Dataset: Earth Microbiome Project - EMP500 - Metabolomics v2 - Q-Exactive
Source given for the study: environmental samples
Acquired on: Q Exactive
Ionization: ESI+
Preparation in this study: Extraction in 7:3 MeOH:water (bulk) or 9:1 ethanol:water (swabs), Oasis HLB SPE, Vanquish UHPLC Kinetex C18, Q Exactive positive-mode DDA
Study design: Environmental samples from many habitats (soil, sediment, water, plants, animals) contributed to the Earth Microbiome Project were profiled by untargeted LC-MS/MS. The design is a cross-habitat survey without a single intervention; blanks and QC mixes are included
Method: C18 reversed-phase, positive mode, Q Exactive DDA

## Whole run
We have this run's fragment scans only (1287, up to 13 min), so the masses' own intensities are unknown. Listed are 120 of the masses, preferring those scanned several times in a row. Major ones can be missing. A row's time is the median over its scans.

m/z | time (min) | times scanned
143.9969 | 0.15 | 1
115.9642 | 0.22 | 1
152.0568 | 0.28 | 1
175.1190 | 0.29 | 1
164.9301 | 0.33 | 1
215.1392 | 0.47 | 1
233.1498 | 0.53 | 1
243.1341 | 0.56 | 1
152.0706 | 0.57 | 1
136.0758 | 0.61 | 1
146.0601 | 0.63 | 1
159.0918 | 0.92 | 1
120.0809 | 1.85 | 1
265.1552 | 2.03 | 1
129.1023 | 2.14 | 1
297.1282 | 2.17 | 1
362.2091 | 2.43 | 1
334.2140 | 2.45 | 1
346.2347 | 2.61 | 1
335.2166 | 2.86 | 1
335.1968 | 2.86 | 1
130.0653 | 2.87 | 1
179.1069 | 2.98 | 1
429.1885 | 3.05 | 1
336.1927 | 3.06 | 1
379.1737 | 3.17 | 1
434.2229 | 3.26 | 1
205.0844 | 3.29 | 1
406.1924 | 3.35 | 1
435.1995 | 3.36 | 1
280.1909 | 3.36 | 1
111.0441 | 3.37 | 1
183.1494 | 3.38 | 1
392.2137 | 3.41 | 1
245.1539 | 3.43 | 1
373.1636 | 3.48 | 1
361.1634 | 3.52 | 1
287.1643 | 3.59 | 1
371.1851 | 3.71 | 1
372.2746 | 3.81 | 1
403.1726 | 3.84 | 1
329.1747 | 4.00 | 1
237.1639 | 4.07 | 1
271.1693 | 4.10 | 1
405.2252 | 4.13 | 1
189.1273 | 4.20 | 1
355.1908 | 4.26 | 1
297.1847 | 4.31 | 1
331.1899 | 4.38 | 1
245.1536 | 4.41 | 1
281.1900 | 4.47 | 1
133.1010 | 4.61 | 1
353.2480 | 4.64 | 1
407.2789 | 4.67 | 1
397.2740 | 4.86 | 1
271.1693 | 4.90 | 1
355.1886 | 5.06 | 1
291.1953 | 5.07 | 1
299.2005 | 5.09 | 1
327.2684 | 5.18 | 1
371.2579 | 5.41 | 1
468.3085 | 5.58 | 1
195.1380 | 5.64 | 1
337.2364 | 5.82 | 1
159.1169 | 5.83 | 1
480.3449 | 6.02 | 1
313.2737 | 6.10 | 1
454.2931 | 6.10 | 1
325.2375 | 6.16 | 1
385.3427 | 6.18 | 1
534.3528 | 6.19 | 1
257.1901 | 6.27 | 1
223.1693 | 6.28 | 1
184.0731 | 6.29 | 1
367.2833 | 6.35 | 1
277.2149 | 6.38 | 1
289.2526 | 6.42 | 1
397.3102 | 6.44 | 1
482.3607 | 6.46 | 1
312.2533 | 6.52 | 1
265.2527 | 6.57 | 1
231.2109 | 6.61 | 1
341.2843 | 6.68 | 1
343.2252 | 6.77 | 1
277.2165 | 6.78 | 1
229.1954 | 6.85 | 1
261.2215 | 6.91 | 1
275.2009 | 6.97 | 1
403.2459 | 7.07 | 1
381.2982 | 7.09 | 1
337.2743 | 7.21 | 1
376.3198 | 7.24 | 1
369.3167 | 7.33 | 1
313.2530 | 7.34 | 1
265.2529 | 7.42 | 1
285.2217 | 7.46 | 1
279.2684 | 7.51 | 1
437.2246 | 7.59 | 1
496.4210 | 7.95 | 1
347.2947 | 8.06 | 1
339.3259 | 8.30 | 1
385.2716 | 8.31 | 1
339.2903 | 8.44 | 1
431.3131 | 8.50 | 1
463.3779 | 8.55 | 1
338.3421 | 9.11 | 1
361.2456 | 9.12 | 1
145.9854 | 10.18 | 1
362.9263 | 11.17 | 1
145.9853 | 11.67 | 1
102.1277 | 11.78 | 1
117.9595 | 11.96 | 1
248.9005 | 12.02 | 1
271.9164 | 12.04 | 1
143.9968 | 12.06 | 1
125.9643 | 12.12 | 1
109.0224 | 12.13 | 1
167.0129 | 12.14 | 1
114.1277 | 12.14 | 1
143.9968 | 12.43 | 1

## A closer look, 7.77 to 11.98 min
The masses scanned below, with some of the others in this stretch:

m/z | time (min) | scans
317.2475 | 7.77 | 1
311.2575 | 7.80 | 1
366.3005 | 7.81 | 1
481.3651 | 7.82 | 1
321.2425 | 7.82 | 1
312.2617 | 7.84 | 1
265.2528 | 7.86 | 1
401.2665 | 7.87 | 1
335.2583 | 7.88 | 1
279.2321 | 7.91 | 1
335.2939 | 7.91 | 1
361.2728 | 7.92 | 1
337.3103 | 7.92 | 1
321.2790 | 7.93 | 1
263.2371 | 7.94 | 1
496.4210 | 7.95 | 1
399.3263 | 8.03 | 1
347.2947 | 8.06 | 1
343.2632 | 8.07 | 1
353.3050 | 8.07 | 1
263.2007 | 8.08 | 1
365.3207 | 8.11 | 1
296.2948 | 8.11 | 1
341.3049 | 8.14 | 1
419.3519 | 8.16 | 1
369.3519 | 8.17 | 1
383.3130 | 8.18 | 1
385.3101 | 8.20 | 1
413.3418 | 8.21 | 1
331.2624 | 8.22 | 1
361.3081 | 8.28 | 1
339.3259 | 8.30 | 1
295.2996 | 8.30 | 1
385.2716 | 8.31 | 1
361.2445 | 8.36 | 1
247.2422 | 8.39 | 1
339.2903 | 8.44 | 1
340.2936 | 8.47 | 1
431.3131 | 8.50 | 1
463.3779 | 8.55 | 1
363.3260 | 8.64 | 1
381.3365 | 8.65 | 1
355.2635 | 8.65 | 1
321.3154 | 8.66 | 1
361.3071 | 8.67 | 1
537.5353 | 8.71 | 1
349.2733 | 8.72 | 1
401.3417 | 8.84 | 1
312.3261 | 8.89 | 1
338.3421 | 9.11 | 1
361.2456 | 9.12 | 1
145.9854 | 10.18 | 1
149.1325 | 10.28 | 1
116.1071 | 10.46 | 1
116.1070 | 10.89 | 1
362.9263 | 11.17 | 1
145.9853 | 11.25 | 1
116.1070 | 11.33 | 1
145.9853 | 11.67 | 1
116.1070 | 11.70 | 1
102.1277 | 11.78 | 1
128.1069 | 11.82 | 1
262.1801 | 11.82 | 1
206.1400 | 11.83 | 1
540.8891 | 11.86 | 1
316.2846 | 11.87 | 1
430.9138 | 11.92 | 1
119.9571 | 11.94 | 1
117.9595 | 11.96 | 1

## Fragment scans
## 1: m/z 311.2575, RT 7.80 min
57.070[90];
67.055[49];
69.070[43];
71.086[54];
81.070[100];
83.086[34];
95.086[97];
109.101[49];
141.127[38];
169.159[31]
Composition C19H35O3+; not identified further. Estimated probability 1.00.
Peak formulas, by exact mass: m/z 169.159 C11H21O+ loss of C8H14O2 | m/z 141.127 C9H17O+ loss of C10H18O2 | m/z 109.101 C8H13+ | m/z 95.086 C7H11+ | m/z 83.086 C6H11+ | m/z 81.070 C6H9+ | m/z 71.086 C5H11+ | m/z 69.070 C5H9+ | m/z 67.055 C5H7+ | m/z 57.070 C4H9+

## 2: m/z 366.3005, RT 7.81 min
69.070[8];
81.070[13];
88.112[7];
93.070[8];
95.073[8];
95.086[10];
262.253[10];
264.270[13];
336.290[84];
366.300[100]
Composition C22H40NO3+; not identified further. Estimated probability 0.98.
Peak formulas, by exact mass: m/z 366.300 precursor | m/z 336.290 C21H38NO2+ loss of CH2O | m/z 264.270 C18H34N+ loss of C4H6O3 | m/z 262.253 C18H32N+ loss of C4H8O3 | m/z 95.086 C7H11+ | m/z 93.070 C7H9+ | m/z 88.112 C5H14N+ | m/z 81.070 C6H9+ | m/z 69.070 C5H9+

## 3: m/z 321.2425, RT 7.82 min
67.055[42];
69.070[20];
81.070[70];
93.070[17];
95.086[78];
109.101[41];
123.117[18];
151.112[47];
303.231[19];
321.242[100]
Composition C20H33O3+; not identified further. Estimated probability 1.00.
Peak formulas, by exact mass: m/z 321.242 precursor | m/z 303.231 C20H31O2+ loss of H2O | m/z 151.112 C10H15O+ loss of C10H18O2 | m/z 123.117 C9H15+ loss of C11H18O3 | m/z 109.101 C8H13+ | m/z 95.086 C7H11+ | m/z 93.070 C7H9+ | m/z 81.070 C6H9+ | m/z 69.070 C5H9+ | m/z 67.055 C5H7+

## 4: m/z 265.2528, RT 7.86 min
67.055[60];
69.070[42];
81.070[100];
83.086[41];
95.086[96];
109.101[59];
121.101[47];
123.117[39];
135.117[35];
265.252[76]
Composition C18H33O+; not identified further. Estimated probability 1.00.
Peak formulas, by exact mass: m/z 265.252 precursor | m/z 123.117 C9H15+ loss of C9H18O | m/z 109.101 C8H13+ loss of C10H20O | m/z 95.086 C7H11+ loss of C11H22O | m/z 83.086 C6H11+ loss of C12H22O | m/z 81.070 C6H9+ loss of C12H24O | m/z 69.070 C5H9+ loss of C13H24O | m/z 67.055 C5H7+ loss of C13H26O

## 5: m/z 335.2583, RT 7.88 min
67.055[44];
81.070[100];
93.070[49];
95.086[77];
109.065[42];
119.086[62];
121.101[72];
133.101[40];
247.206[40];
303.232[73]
Composition C21H35O3+; not identified further. Estimated probability 1.00.
Peak formulas, by exact mass: m/z 303.232 C20H31O2+ loss of CH4O | m/z 247.206 C17H27O+ loss of C4H8O2 | m/z 119.086 C9H11+ | m/z 109.065 C7H9O+ | m/z 95.086 C7H11+ | m/z 93.070 C7H9+ | m/z 81.070 C6H9+ | m/z 67.055 C5H7+

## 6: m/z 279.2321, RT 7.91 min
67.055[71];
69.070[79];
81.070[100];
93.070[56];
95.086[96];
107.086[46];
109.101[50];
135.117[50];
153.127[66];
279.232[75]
Composition C18H31O2+; not identified further. Estimated probability 1.00.
Peak formulas, by exact mass: m/z 279.232 precursor | m/z 153.127 C10H17O+ loss of C8H14O | m/z 109.101 C8H13+ loss of C10H18O2 | m/z 107.086 C8H11+ loss of C10H20O2 | m/z 95.086 C7H11+ loss of C11H20O2 | m/z 93.070 C7H9+ loss of C11H22O2 | m/z 81.070 C6H9+ loss of C12H22O2 | m/z 69.070 C5H9+ | m/z 67.055 C5H7+

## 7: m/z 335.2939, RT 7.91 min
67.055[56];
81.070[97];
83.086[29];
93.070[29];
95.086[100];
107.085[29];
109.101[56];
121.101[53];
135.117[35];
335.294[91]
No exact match. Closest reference: FA 18:2;O ([M+H-H2O]+ 279.2319), shifted by +56.0626 (+C4H8). Ion formula C22H39O2+. Probably C4H8 more (longer chain); the site is not known. Treat the relationship as a lead only.
Peak formulas, by exact mass: m/z 335.294 precursor | m/z 109.101 C8H13+ | m/z 107.085 C8H11+ | m/z 95.086 C7H11+ | m/z 93.070 C7H9+ | m/z 83.086 C6H11+ | m/z 81.070 C6H9+ | m/z 67.055 C5H7+

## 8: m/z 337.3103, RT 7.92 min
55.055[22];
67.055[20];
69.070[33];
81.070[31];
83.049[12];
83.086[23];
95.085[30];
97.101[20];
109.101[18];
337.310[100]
Level 3: related to FA 22:1, with -H2 (-2.0157 Da). That gives C22H40O2 ([M+H]+). Most simply two fewer hydrogens (one more ring or double bond), position undetermined. The scaffold is a hypothesis.
Peak formulas, by exact mass: m/z 337.310 precursor | m/z 109.101 C8H13+ | m/z 97.101 C7H13+ | m/z 95.085 C7H11+ | m/z 83.086 C6H11+ | m/z 83.049 C5H7O+ | m/z 81.070 C6H9+ | m/z 69.070 C5H9+ | m/z 67.055 C5H7+ | m/z 55.055 C4H7+

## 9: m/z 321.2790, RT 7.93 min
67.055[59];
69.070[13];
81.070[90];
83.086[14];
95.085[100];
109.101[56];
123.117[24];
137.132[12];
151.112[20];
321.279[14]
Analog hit: FA 18:3 methyl ester | [M+H]+ | delta +28.0313 | +C2H4. Ion C21H37O2+, neutral C21H36O2. Suggests C2H4 more (chain two carbons longer, or two methyls).
Peak formulas, by exact mass: m/z 321.279 precursor | m/z 151.112 C10H15O+ loss of C11H22O | m/z 137.132 C10H17+ loss of C11H20O2 | m/z 123.117 C9H15+ loss of C12H22O2 | m/z 109.101 C8H13+ | m/z 95.085 C7H11+ | m/z 83.086 C6H11+ | m/z 81.070 C6H9+ | m/z 69.070 C5H9+ | m/z 67.055 C5H7+

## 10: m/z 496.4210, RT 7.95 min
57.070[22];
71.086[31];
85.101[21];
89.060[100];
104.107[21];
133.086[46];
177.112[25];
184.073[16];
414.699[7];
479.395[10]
Composition C26H58NO7+; not identified further. Estimated probability 0.99. Class: Organooxygen compounds.
Peak formulas, by exact mass: m/z 479.395 C26H55O7+ loss of NH3 | m/z 85.101 C6H13+ | m/z 71.086 C5H11+ | m/z 57.070 C4H9+

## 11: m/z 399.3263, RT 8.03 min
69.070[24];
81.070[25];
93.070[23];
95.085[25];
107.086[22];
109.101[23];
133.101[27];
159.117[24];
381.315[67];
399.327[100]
Composition C27H43O2+; not identified further. Estimated probability 1.00.
Peak formulas, by exact mass: m/z 399.327 precursor | m/z 381.315 C27H41O+ loss of H2O | m/z 109.101 C8H13+ | m/z 107.086 C8H11+ | m/z 95.085 C7H11+ | m/z 93.070 C7H9+ | m/z 81.070 C6H9+ | m/z 69.070 C5H9+

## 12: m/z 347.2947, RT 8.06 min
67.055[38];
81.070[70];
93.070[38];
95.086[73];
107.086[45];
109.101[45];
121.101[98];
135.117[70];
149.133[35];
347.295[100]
Composition C23H39O2+; not identified further. Estimated probability 0.99.
Peak formulas, by exact mass: m/z 347.295 precursor | m/z 149.133 C11H17+ loss of C12H22O2 | m/z 109.101 C8H13+ | m/z 107.086 C8H11+ | m/z 95.086 C7H11+ | m/z 93.070 C7H9+ | m/z 81.070 C6H9+ | m/z 67.055 C5H7+

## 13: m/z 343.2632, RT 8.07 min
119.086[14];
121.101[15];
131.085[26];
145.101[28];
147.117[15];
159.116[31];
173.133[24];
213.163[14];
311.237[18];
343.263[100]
Composition C23H35O2+; not identified further. Estimated probability 1.00.
Peak formulas, by exact mass: m/z 343.263 precursor | m/z 311.237 C22H31O+ loss of CH4O | m/z 213.163 C16H21+ loss of C7H14O2 | m/z 173.133 C13H17+ loss of C10H18O2 | m/z 119.086 C9H11+

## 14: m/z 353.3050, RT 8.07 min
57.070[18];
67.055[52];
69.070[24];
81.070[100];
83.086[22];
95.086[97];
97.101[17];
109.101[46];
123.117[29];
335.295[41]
Composition C22H41O3+; not identified further. Estimated probability 0.99.
Peak formulas, by exact mass: m/z 335.295 C22H39O2+ loss of H2O | m/z 123.117 C9H15+ | m/z 109.101 C8H13+ | m/z 97.101 C7H13+ | m/z 95.086 C7H11+ | m/z 83.086 C6H11+ | m/z 81.070 C6H9+ | m/z 69.070 C5H9+ | m/z 67.055 C5H7+ | m/z 57.070 C4H9+

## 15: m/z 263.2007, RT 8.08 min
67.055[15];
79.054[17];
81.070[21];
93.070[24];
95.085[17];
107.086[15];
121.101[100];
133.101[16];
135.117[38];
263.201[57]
A weak lead: FA 17:3;O, C17H28O3, [M+H-H2O]+. Estimated probability 0.55.
Peak formulas, by exact mass: m/z 263.201 precursor | m/z 107.086 C8H11+ loss of C9H16O2 | m/z 95.085 C7H11+ loss of C10H16O2 | m/z 93.070 C7H9+ loss of C10H18O2 | m/z 81.070 C6H9+ loss of C11H18O2 | m/z 79.054 C6H7+ loss of C11H20O2 | m/z 67.055 C5H7+ loss of C12H20O2

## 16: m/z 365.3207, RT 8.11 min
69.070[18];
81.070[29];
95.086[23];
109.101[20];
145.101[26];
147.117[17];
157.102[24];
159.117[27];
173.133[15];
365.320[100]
Composition C27H41+; not identified further. Estimated probability 0.91.
Peak formulas, by exact mass: m/z 365.320 precursor | m/z 173.133 C13H17+ loss of C14H24 | m/z 157.102 C12H13+ | m/z 109.101 C8H13+ | m/z 95.086 C7H11+ | m/z 81.070 C6H9+ | m/z 69.070 C5H9+

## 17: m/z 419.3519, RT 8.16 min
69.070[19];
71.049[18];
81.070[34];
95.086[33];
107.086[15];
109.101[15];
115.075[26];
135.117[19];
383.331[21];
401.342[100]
Likely formula C27H46O3 ([M+H]+, ion C27H47O3+). Estimated probability 0.92.
Peak formulas, by exact mass: m/z 401.342 C27H45O2+ loss of H2O | m/z 383.331 C27H43O+ loss of 2 H2O | m/z 115.075 C6H11O2+ | m/z 109.101 C8H13+ | m/z 107.086 C8H11+ | m/z 95.086 C7H11+ | m/z 81.070 C6H9+ | m/z 71.049 C4H7O+ | m/z 69.070 C5H9+

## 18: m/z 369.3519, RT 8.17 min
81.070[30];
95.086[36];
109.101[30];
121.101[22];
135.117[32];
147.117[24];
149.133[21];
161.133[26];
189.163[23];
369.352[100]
Composition C27H45+; not identified further. Estimated probability 1.00.
Peak formulas, by exact mass: m/z 369.352 precursor | m/z 189.163 C14H21+ loss of C13H24 | m/z 161.133 C12H17+ | m/z 149.133 C11H17+ | m/z 109.101 C8H13+ | m/z 95.086 C7H11+ | m/z 81.070 C6H9+

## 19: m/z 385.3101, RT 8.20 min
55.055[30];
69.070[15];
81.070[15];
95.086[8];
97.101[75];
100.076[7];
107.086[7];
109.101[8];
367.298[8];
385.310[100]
Composition C26H41O2+; not identified further. Estimated probability 1.00. Class: Steroids and steroid derivatives.
Peak formulas, by exact mass: m/z 385.310 precursor | m/z 109.101 C8H13+ | m/z 107.086 C8H11+ | m/z 97.101 C7H13+ | m/z 95.086 C7H11+ | m/z 81.070 C6H9+ | m/z 69.070 C5H9+ | m/z 55.055 C4H7+

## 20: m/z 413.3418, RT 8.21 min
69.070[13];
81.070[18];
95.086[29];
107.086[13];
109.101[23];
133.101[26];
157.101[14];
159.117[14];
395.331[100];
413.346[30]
Composition C28H45O2+; not identified further. Estimated probability 1.00.
Candidates for C28H44O2 [M+H]+, with the chance of each: 1alpha-hydroxyvitamin D2, C=C1C(=CC=C2CCCC3(C)C2CCC3C(C)C=CC(C)C(C)C)CC(O)CC1O 6% | 3beta-hydroxyergosta-8,24(28)-dien-7-one, C=C(CCC(C)C1CCC2C3=C(CCC21C)C1(C)CCC(O)CC1CC3=O)C(C)C 5% | none of these 89%
Peak formulas, by exact mass: m/z 413.346 precursor | m/z 395.331 C28H43O+ loss of H2O | m/z 157.101 C12H13+ | m/z 109.101 C8H13+ | m/z 107.086 C8H11+ | m/z 95.086 C7H11+ | m/z 81.070 C6H9+ | m/z 69.070 C5H9+

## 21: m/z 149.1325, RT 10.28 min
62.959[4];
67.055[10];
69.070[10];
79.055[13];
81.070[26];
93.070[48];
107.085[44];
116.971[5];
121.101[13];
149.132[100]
Composition C11H17+; not identified further. Estimated probability 1.00.
Peak formulas, by exact mass: m/z 149.132 precursor | m/z 107.085 C8H11+ loss of C3H6 | m/z 93.070 C7H9+ loss of C4H8 | m/z 81.070 C6H9+ loss of C5H8 | m/z 79.055 C6H7+ loss of C5H10 | m/z 69.070 C5H9+ loss of C6H8 | m/z 67.055 C5H7+ loss of C6H10

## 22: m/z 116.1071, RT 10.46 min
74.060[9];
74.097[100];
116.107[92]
Composition C6H14NO+; not identified further. Estimated probability 1.00. Class: Carboxylic acids and derivatives.
Peak formulas, by exact mass: m/z 116.107 precursor | m/z 74.097 C4H12N+ loss of C2H2O | m/z 74.060 C3H8NO+ loss of C3H6

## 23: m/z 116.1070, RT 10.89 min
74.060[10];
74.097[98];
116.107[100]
Composition C6H14NO+; not identified further. Estimated probability 1.00.
Peak formulas, by exact mass: m/z 116.107 precursor | m/z 74.097 C4H12N+ loss of C2H2O | m/z 74.060 C3H8NO+ loss of C3H6

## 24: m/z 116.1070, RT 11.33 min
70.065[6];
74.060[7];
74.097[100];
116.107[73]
Composition C6H14NO+; not identified further. Estimated probability 1.00.
Peak formulas, by exact mass: m/z 116.107 precursor | m/z 74.097 C4H12N+ loss of C2H2O | m/z 74.060 C3H8NO+ loss of C3H6 | m/z 70.065 C4H8N+ loss of C2H6O

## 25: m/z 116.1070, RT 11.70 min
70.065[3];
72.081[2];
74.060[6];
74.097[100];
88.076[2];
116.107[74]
Composition C6H14NO+; not identified further. Estimated probability 1.00.
Peak formulas, by exact mass: m/z 116.107 precursor | m/z 74.097 C4H12N+ loss of C2H2O | m/z 74.060 C3H8NO+ loss of C3H6

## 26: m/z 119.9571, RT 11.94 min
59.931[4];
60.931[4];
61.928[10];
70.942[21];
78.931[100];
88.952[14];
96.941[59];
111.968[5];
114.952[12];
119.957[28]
Likely inorganic or metal-containing ion. Estimated probability 0.65.

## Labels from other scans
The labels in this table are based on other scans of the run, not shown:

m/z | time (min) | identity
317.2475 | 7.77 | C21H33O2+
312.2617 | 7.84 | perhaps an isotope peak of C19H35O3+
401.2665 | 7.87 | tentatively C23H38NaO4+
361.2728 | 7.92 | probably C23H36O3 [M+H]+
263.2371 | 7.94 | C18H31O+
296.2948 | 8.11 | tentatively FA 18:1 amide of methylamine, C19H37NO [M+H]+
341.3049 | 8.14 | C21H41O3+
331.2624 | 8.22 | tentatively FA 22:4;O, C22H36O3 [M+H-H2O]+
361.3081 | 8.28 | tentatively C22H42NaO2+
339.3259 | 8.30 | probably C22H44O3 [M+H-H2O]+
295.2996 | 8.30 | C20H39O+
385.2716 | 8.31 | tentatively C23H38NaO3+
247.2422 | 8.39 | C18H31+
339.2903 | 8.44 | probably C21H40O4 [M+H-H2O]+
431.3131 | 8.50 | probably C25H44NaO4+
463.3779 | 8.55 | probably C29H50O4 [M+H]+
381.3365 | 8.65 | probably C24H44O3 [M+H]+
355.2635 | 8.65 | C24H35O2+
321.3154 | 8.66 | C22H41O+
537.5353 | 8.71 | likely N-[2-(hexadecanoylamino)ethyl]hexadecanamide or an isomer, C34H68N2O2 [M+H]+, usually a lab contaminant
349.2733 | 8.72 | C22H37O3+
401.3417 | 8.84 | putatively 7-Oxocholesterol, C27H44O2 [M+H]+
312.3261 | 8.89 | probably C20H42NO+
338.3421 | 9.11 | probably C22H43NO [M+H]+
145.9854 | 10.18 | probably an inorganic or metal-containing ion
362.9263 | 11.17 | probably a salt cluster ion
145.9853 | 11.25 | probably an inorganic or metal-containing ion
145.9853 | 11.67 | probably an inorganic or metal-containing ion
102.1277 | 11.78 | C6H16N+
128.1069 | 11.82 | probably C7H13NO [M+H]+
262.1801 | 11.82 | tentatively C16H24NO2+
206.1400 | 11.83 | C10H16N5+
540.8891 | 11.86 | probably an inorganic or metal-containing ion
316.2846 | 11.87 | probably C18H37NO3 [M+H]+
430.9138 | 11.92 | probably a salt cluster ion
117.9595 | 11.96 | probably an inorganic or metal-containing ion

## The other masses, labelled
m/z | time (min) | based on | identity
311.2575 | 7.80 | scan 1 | C19H35O3+
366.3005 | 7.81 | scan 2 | C22H40NO3+
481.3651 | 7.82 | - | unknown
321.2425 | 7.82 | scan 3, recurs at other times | C20H33O3+ (perhaps background, or a peak's tail)
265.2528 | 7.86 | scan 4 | C18H33O+
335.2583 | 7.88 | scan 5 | C21H35O3+
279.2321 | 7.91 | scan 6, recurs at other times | C18H31O2+ (perhaps background, or a peak's tail)
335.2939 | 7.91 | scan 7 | C22H39O2+
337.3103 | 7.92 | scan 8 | probably C22H40O2 [M+H]+
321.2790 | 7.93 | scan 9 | probably C21H36O2 [M+H]+
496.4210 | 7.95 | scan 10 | C26H58NO7+
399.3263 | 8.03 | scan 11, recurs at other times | C27H43O2+ (perhaps background, or a peak's tail)
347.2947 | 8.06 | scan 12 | C23H39O2+
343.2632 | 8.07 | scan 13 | C23H35O2+
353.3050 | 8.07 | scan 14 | C22H41O3+
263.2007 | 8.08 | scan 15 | tentatively FA 17:3;O, C17H28O3 [M+H-H2O]+
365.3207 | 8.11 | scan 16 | C27H41+
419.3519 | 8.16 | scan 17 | probably C27H46O3 [M+H]+
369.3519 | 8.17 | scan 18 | C27H45+
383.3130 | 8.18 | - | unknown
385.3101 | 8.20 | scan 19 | C26H41O2+
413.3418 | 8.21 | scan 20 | C28H45O2+
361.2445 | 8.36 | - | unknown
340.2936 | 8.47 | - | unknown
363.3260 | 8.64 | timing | probably [M+H-H2O]+ of the molecule that gives 381.3365 (C24H44O3)
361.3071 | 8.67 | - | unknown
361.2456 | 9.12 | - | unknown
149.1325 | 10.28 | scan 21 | C11H17+
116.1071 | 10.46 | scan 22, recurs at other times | C6H14NO+ (perhaps background, or a peak's tail)
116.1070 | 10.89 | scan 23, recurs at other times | C6H14NO+ (perhaps background, or a peak's tail)
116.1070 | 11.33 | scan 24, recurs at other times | C6H14NO+ (perhaps background, or a peak's tail)
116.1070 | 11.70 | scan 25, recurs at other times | C6H14NO+ (perhaps background, or a peak's tail)
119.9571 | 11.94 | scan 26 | probably an inorganic or metal-containing ion

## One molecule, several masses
- At 8.65 min, 2 masses probably come from one molecule, C24H44O3: 381.3365 [M+H]+ and 363.3260 [M+H-H2O]+.